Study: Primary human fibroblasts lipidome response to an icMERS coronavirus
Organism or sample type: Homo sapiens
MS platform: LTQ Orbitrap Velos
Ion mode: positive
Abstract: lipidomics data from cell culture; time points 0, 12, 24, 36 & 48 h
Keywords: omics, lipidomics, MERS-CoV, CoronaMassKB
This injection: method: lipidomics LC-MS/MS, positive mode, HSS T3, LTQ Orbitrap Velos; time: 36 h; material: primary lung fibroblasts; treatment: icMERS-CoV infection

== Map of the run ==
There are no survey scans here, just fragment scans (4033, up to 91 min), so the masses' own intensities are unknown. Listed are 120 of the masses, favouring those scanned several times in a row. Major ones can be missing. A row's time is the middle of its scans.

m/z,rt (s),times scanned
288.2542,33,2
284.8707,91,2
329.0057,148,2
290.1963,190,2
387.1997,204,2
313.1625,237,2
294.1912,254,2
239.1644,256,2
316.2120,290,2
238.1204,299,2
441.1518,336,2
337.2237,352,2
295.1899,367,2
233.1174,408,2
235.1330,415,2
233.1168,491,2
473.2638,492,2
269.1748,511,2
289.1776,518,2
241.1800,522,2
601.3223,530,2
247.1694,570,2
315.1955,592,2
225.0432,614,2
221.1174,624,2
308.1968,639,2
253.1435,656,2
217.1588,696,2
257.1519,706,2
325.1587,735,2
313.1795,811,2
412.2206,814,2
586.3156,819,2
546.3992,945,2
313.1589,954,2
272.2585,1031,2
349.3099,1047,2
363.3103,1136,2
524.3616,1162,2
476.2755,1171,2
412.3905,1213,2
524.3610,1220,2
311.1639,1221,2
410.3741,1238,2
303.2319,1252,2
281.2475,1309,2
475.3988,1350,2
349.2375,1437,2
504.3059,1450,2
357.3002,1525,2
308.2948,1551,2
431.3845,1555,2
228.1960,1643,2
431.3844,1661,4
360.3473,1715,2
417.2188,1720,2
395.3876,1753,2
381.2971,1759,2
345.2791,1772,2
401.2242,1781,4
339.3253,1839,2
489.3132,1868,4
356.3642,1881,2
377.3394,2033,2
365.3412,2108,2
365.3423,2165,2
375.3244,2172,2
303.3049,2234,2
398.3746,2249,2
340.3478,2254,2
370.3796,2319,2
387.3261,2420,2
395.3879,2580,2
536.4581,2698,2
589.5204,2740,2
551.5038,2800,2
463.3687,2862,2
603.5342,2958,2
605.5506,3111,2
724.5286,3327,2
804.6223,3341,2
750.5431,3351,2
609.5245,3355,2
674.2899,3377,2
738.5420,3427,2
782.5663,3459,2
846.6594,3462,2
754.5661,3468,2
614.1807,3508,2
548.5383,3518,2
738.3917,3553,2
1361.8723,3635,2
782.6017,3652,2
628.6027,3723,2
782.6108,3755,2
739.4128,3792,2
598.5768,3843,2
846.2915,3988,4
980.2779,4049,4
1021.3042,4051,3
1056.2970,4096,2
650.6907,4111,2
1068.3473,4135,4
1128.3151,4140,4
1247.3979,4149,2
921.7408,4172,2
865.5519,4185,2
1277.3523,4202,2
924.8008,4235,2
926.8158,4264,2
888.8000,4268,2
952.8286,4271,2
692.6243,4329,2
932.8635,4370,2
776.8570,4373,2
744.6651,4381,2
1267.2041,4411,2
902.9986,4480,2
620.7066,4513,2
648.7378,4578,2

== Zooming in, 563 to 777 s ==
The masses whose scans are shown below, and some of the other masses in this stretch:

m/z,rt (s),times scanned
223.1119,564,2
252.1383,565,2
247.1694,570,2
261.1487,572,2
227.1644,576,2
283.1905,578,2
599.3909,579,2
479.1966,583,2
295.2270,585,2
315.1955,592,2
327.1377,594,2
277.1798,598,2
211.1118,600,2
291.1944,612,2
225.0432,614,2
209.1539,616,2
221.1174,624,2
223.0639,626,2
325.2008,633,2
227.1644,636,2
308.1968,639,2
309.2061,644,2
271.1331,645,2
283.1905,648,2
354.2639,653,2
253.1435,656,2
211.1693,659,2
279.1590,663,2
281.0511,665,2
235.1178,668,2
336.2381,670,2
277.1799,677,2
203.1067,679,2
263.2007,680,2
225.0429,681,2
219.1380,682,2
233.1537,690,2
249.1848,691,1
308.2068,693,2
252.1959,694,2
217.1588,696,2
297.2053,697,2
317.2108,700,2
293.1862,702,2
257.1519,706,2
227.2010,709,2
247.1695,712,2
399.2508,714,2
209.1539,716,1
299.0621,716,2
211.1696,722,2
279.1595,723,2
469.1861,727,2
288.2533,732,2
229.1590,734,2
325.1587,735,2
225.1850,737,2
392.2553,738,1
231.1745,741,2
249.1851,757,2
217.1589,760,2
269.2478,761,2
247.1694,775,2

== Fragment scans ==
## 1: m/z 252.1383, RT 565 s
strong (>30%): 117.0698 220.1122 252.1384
Ion formula C17H18NO+; adduct and structure open. (p = 0.99).
Annotated peaks:
- 117.0698 C9H9+
- 220.1122 C16H14N+ (CH4O lost)
- 252.1384 C17H18NO+ (precursor)

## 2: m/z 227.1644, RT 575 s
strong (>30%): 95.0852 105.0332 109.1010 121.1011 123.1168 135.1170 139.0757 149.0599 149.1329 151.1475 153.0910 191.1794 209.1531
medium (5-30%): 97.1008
Ion formula C13H23O3+; adduct and structure open. (p = 0.99).
Annotated peaks:
- 95.0852 C7H11+
- 97.1008 C7H13+
- 105.0332 C7H5O+
- 109.1010 C8H13+
- 121.1011 C9H13+
- 123.1168 C9H15+
- 135.1170 C10H15+ (C3H8O3 lost)
- 139.0757 C8H11O2+ (C5H12O lost)
- 149.1329 C11H17+ (C2H6O3 lost)
- 151.1475 C11H19+ (C2H4O3 lost)
- 153.0910 C9H13O2+ (C4H10O lost)
- 209.1531 C13H21O2+ (H2O lost)

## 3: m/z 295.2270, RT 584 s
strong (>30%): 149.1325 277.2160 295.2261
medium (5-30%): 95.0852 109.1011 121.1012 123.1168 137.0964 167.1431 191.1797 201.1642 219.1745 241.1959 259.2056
Ion formula C18H31O3+; adduct and structure open. (p = 1.00).
Annotated peaks:
- 95.0852 C7H11+
- 109.1011 C8H13+
- 121.1012 C9H13+
- 123.1168 C9H15+
- 137.0964 C9H13O+
- 149.1325 C11H17+
- 167.1431 C11H19O+
- 191.1797 C14H23+
- 201.1642 C15H21+
- 219.1745 C15H23O+ (C3H8O2 lost)
- 241.1959 C18H25+ (3 H2O lost)
- 259.2056 C18H27O+ (2 H2O lost)
- 277.2160 C18H29O2+ (H2O lost)
- 295.2261 C18H31O3+ (precursor)

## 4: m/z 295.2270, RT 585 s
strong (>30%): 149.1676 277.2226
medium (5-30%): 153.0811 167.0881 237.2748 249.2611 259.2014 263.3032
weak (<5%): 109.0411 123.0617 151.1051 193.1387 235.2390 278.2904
Ion formula C18H31O3+; adduct and structure open. This scan alone may not settle the call. Much of the strong signal is not assigned to this ion.

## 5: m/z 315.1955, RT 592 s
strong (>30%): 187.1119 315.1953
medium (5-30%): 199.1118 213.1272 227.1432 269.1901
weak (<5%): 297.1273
[M+H]+, C20H26O3, CC(C)c1ccc2c(c1)C(=O)CC1C(C)(C(=O)O)CCCC21C, 1,4a-dimethyl-9-oxo-7-propan-2-yl-3,4,10,10a-tetrahydro-2H-phenanthrene-1-carboxylic acid [level 2].
Annotated peaks:
- 187.1119 C13H15O+
- 199.1118 C14H15O+
- 213.1272 C15H17O+
- 227.1432 C16H19O+ (C4H8O2 lost)
- 269.1901 C19H25O+ (CH2O2 lost)
- 315.1953 C20H27O3+ (precursor)

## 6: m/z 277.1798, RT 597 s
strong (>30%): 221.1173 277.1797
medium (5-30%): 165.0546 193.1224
Ion formula C17H25O3+; adduct and structure open. (p = 1.00).
Annotated peaks:
- 165.0546 C9H9O3+
- 193.1224 C12H17O2+ (C5H8O lost)
- 221.1173 C13H17O3+ (C4H8 lost)
- 277.1797 C17H25O3+ (precursor)

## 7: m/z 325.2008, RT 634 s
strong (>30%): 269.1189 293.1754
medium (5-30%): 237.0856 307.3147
Ion C18H29O5+, likely [M+H]+ of C18H28O5; structure open. This scan alone may not settle the call. (p = 0.78).
Annotated peaks:
- 293.1754 C17H25O4+ (CH4O lost)

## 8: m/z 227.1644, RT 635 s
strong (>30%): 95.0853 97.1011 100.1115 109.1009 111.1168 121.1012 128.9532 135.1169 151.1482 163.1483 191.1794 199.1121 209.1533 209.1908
Ion formula C13H23O3+; adduct and structure open. (p = 0.97).
Annotated peaks:
- 95.0853 C7H11+
- 97.1011 C7H13+
- 109.1009 C8H13+
- 111.1168 C8H15+
- 121.1012 C9H13+
- 135.1169 C10H15+ (C3H8O3 lost)
- 151.1482 C11H19+ (C2H4O3 lost)
- 163.1483 C12H19+ (CH2O2 + H2O lost)
- 209.1533 C13H21O2+ (H2O lost)

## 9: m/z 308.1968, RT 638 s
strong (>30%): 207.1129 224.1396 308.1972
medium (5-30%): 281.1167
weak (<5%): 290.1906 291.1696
Ion C16H26N3O3+, likely [M+H]+ of C16H25N3O3; structure open. (p = 0.96).
Annotated peaks:
- 207.1129 C11H15N2O2+
- 224.1396 C11H18N3O2+ (C5H8O lost)
- 291.1696 C16H23N2O3+ (NH3 lost)
- 308.1972 C16H26N3O3+ (precursor)

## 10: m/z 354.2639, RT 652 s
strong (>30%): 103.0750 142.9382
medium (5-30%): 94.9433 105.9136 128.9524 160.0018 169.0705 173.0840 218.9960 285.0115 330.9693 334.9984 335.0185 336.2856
Ion formula C20H36NO4+; adduct and structure open. (p = 0.92).
Annotated peaks:
- 103.0750 C5H11O2+

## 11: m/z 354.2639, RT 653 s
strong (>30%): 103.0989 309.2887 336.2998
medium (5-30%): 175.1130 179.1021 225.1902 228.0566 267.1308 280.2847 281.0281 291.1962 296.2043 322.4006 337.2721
Tentative composition C20H36NO4+. Much of the strong signal is not assigned to this ion.

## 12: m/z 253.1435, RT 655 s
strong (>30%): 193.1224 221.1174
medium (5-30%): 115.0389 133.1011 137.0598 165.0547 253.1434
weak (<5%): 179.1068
Ion C14H21O4+, likely [M+H]+ of C14H20O4; structure open. (p = 0.96).
Annotated peaks:
- 115.0389 C5H7O3+
- 133.1011 C10H13+
- 137.0598 C8H9O2+
- 165.0547 C9H9O3+ (C5H12O lost)
- 179.1068 C11H15O2+ (C3H6O2 lost)
- 193.1224 C12H17O2+ (C2H4O2 lost)
- 221.1174 C13H17O3+ (CH4O lost)
- 253.1434 C14H21O4+ (precursor)
Chance of each structure for C14H20O4 [M+H]+:
- COC(=O)CCC(=O)C1=C(C)C(=O)CCC1(C)C (in silico) 0.09
- COC(=O)C1(C)CC2C(=O)CC1(C)C(=O)C2(C)C 0.07
- not listed 0.84

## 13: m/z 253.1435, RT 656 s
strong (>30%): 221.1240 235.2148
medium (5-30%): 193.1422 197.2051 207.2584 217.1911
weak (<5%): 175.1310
Ion formula C14H21O4+; adduct and structure open. This scan alone may not settle the call. Much of the strong signal is not assigned to this ion.

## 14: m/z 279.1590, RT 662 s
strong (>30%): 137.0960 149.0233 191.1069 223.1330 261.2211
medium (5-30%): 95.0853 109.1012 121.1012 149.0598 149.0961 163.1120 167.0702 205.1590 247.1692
Ion C16H23O4+, likely [M+H]+ of C16H22O4; structure open. (p = 0.96). Likely class: Benzene and substituted derivatives.
Annotated peaks:
- 95.0853 C7H11+
- 109.1012 C8H13+
- 121.1012 C9H13+
- 137.0960 C9H13O+
- 149.0233 C8H5O3+
- 149.0598 C9H9O2+
- 149.0961 C10H13O+
- 163.1120 C11H15O+
- 167.0702 C9H11O3+
- 191.1069 C12H15O2+ (C4H8O2 lost)
- 205.1590 C14H21O+ (C2H2O3 lost)
- 223.1330 C13H19O3+ (C3H4O lost)
Chance of each structure for C16H22O4 [M+H]+:
- Dibutyl phthalate, CCCCOC(=O)c1ccccc1C(=O)OCCCC 0.19
- Diisobutyl phthalate, CC(C)COC(=O)c1ccccc1C(=O)OCC(C)C 0.12
- not listed 0.69

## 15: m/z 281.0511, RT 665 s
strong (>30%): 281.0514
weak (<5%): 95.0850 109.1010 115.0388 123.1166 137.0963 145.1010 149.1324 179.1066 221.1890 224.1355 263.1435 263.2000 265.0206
Small ions: 115.0388 C5H7O3+.

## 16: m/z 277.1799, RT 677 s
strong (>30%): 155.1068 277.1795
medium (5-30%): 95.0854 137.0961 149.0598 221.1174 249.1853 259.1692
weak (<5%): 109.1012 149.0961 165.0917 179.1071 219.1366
Ion formula C17H25O3+; adduct and structure open. (p = 0.97).
Annotated peaks:
- 95.0854 C7H11+
- 109.1012 C8H13+
- 137.0961 C9H13O+
- 149.0598 C9H9O2+
- 149.0961 C10H13O+
- 155.1068 C9H15O2+
- 165.0917 C10H13O2+
- 179.1071 C11H15O2+ (C6H10O lost)
- 221.1174 C13H17O3+ (C4H8 lost)
- 249.1853 C16H25O2+ (CO lost)
- 259.1692 C17H23O2+ (H2O lost)
- 277.1795 C17H25O3+ (precursor)

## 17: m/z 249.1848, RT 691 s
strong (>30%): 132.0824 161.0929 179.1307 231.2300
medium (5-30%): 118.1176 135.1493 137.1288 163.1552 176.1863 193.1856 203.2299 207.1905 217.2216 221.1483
Tentative composition C16H25O2+. Another ion of the same compound would help confirm this. Much of the strong signal is not assigned to this ion.

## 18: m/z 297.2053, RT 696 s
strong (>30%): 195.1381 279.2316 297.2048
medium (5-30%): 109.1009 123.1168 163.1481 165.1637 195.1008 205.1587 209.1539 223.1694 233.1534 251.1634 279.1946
Mass differences fit H2O to 279.1946, C2H6O to 251.1634, C5H8O4 to 165.1637. Small ions: 165.1637 C12H21+, 163.1481 C12H19+, 123.1168 C9H15+, 109.1009 C8H13+.

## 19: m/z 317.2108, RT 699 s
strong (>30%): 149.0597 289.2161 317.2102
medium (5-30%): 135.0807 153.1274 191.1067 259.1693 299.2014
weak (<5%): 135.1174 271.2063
Ion formula C20H29O3+; adduct and structure open. (p = 0.99).
Annotated peaks:
- 135.0807 C9H11O+
- 135.1174 C10H15+
- 149.0597 C9H9O2+
- 153.1274 C10H17O+
- 191.1067 C12H15O2+
- 259.1693 C17H23O2+ (C3H6O lost)
- 271.2063 C19H27O+ (CH2O2 lost)
- 289.2161 C19H29O2+ (CO lost)
- 299.2014 C20H27O2+ (H2O lost)
- 317.2102 C20H29O3+ (precursor)

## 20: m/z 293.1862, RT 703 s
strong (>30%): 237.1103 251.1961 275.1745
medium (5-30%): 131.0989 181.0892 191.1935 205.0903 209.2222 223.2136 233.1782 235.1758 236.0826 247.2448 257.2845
Ion C16H25N2O3+, likely [M+H]+ of C16H24N2O3; structure open. Much of the strong signal is not assigned to this ion.

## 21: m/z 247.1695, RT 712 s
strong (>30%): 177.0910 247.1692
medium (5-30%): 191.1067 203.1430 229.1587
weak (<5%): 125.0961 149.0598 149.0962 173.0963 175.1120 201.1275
Ion formula C16H23O2+; adduct and structure open. (p = 1.00).
Annotated peaks:
- 125.0961 C8H13O+
- 149.0598 C9H9O2+ (C7H14 lost)
- 149.0962 C10H13O+ (C6H10O lost)
- 173.0963 C12H13O+ (C4H10O lost)
- 175.1120 C12H15O+ (C4H8O lost)
- 177.0910 C11H13O2+ (C5H10 lost)
- 191.1067 C12H15O2+ (C4H8 lost)
- 201.1275 C14H17O+ (C2H6O lost)
- 203.1430 C14H19O+ (C2H4O lost)
- 229.1587 C16H21O+ (H2O lost)
- 247.1692 C16H23O2+ (precursor)

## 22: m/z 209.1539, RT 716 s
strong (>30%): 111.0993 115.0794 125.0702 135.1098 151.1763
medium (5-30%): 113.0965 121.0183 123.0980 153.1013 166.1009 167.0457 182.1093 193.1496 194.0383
Small ions: 113.0965 C7H13O+.

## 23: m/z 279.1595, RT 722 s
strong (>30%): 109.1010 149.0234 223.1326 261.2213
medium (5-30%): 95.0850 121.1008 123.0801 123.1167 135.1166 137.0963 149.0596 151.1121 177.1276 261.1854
Ion C16H23O4+, likely [M+H]+ of C16H22O4; structure open. (p = 0.95).
Annotated peaks:
- 95.0850 C7H11+
- 109.1010 C8H13+
- 121.1008 C9H13+
- 123.0801 C8H11O+
- 123.1167 C9H15+
- 135.1166 C10H15+
- 137.0963 C9H13O+
- 149.0234 C8H5O3+
- 149.0596 C9H9O2+
- 151.1121 C10H15O+
- 177.1276 C12H17O+
- 223.1326 C13H19O3+ (C3H4O lost)
Chance of each structure for C16H22O4 [M+H]+:
- Dibutyl phthalate, CCCCOC(=O)c1ccccc1C(=O)OCCCC 0.19
- Diisobutyl phthalate, CC(C)COC(=O)c1ccccc1C(=O)OCC(C)C 0.12
- not listed 0.69

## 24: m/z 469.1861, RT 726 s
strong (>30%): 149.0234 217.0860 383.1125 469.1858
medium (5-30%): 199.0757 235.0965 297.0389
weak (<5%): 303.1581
Tentative composition C26H29O8+. (p = 0.58).
Annotated peaks:
- 149.0234 C8H5O3+
- 199.0757 C13H11O2+
- 217.0860 C13H13O3+
- 235.0965 C13H15O4+
- 297.0389 C16H9O6+
- 303.1581 C18H23O4+
- 383.1125 C21H19O7+ (C5H10O lost)
- 469.1858 C26H29O8+ (precursor)

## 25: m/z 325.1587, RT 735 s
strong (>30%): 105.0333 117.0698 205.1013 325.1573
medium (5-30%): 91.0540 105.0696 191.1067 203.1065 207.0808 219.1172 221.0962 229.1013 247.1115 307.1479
Ion formula C24H21O+; adduct and structure open. (p = 0.95).
Annotated peaks:
- 91.0540 C7H7+
- 105.0333 C7H5O+
- 105.0696 C8H9+
- 117.0698 C9H9+
- 205.1013 C16H13+
- 207.0808 C15H11O+
- 219.1172 C17H15+
- 221.0962 C16H13O+
- 229.1013 C18H13+ (C6H8O lost)
- 247.1115 C18H15O+ (C6H6 lost)
- 307.1479 C24H19+ (H2O lost)
- 325.1573 C24H21O+ (precursor)

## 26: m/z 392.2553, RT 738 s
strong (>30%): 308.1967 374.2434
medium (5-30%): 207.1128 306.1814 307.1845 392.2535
Ion C21H34N3O4+, likely [M+H]+ of C21H33N3O4; structure open. (p = 0.98).
Annotated peaks:
- 207.1128 C11H15N2O2+
- 306.1814 C16H24N3O3+ (C5H10O lost)
- 308.1967 C16H26N3O3+ (C5H8O lost)
- 374.2434 C21H32N3O3+ (H2O lost)
- 392.2535 C21H34N3O4+ (precursor)
Chance of each structure for C21H33N3O4 [M+H]+:
- CC(C)(C)C(=O)Nc1cc(NC(=O)C(C)(C)C)c(O)c(NC(=O)C(C)(C)C)c1 (in silico) 0.04
- CC(C)CC(=O)Nc1cc(NC(=O)CC(C)C)c(O)c(NC(=O)CC(C)C)c1 (in silico) 0.04
- CCCCC(=O)Nc1cc(NC(=O)CCCC)c(O)c(NC(=O)CCCC)c1 (in silico) 0.03
- not listed 0.89

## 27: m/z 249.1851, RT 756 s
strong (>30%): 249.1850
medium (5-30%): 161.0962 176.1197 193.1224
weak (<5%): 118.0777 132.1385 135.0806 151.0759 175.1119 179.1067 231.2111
Ion formula C16H25O2+; adduct and structure open. (p = 1.00).
Annotated peaks:
- 118.0777 C9H10+•
- 135.0806 C9H11O+
- 151.0759 C9H11O2+ (C7H14 lost)
- 161.0962 C11H13O+ (C5H12O lost)
- 175.1119 C12H15O+ (C4H10O lost)
- 176.1197 C12H16O+•
- 179.1067 C11H15O2+ (C5H10 lost)
- 193.1224 C12H17O2+ (C4H8 lost)
- 249.1850 C16H25O2+ (precursor)

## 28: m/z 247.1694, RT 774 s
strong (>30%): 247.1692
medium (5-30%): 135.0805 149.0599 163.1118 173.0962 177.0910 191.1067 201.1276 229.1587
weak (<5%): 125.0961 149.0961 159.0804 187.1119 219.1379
Ion C16H23O2+, likely [M+H]+ of C16H22O2; structure open. (p = 0.94).
Annotated peaks:
- 125.0961 C8H13O+
- 135.0805 C9H11O+
- 149.0599 C9H9O2+ (C7H14 lost)
- 149.0961 C10H13O+ (C6H10O lost)
- 159.0804 C11H11O+ (C5H12O lost)
- 163.1118 C11H15O+ (C5H8O lost)
- 173.0962 C12H13O+ (C4H10O lost)
- 177.0910 C11H13O2+ (C5H10 lost)
- 187.1119 C13H15O+ (C3H8O lost)
- 191.1067 C12H15O2+ (C4H8 lost)
- 201.1276 C14H17O+ (C2H6O lost)
- 219.1379 C14H19O2+ (C2H4 lost)
- 229.1587 C16H21O+ (H2O lost)
- 247.1692 C16H23O2+ (precursor)

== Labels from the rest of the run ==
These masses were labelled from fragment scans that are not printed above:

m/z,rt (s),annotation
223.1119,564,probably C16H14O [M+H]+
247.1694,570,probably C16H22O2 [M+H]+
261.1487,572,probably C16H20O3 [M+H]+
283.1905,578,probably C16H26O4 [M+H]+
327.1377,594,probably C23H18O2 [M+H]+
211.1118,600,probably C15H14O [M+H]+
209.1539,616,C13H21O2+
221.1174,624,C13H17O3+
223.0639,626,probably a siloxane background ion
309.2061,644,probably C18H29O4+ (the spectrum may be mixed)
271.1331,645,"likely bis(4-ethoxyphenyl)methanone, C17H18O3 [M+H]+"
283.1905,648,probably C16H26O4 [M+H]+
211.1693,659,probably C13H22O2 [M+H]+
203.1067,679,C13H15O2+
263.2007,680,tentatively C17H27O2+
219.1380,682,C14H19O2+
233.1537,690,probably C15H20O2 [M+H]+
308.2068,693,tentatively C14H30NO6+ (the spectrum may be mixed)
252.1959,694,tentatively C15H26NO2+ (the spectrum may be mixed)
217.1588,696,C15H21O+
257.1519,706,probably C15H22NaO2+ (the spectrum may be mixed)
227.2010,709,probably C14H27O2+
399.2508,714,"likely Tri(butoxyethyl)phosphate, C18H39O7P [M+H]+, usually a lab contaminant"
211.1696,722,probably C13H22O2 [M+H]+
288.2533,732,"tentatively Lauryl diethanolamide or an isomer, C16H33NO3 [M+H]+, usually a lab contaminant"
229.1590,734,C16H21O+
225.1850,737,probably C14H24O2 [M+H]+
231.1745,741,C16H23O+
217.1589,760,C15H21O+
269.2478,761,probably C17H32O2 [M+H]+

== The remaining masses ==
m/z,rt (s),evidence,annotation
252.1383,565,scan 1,C17H18NO+
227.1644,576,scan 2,C13H23O3+
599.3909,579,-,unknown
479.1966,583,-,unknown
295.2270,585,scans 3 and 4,C18H31O3+
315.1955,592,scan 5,"putatively 1,4a-dimethyl-9-oxo-7-propan-2-yl-3,4,10,10a-tetrahydro-2H-phenanthrene-1-carboxylic acid, C20H26O3 [M+H]+"
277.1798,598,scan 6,C17H25O3+
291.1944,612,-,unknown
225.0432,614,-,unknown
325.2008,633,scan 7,probably C18H28O5 [M+H]+
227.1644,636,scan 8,C13H23O3+
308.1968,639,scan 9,probably C16H25N3O3 [M+H]+
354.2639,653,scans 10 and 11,C20H36NO4+
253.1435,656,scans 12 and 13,probably C14H20O4 [M+H]+
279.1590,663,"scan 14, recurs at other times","probably C16H22O4 [M+H]+ (perhaps background, or a peak's tail)"
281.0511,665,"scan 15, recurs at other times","unknown (perhaps background, or a peak's tail)"
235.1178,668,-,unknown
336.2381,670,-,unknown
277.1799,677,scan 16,C17H25O3+
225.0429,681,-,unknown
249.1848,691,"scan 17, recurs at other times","tentatively C16H25O2+ (the spectrum may be mixed) (perhaps background, or a peak's tail)"
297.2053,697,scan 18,unknown
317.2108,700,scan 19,C20H29O3+
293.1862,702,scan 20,probably C16H24N2O3 [M+H]+ (the spectrum may be mixed)
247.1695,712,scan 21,C16H23O2+
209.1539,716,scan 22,unknown
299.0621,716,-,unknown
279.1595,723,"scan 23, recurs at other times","probably C16H22O4 [M+H]+ (perhaps background, or a peak's tail)"
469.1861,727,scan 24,tentatively C26H29O8+
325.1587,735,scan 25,C24H21O+
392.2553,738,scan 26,probably C21H33N3O4 [M+H]+
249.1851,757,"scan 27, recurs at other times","C16H25O2+ (perhaps background, or a peak's tail)"
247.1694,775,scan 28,probably C16H22O2 [M+H]+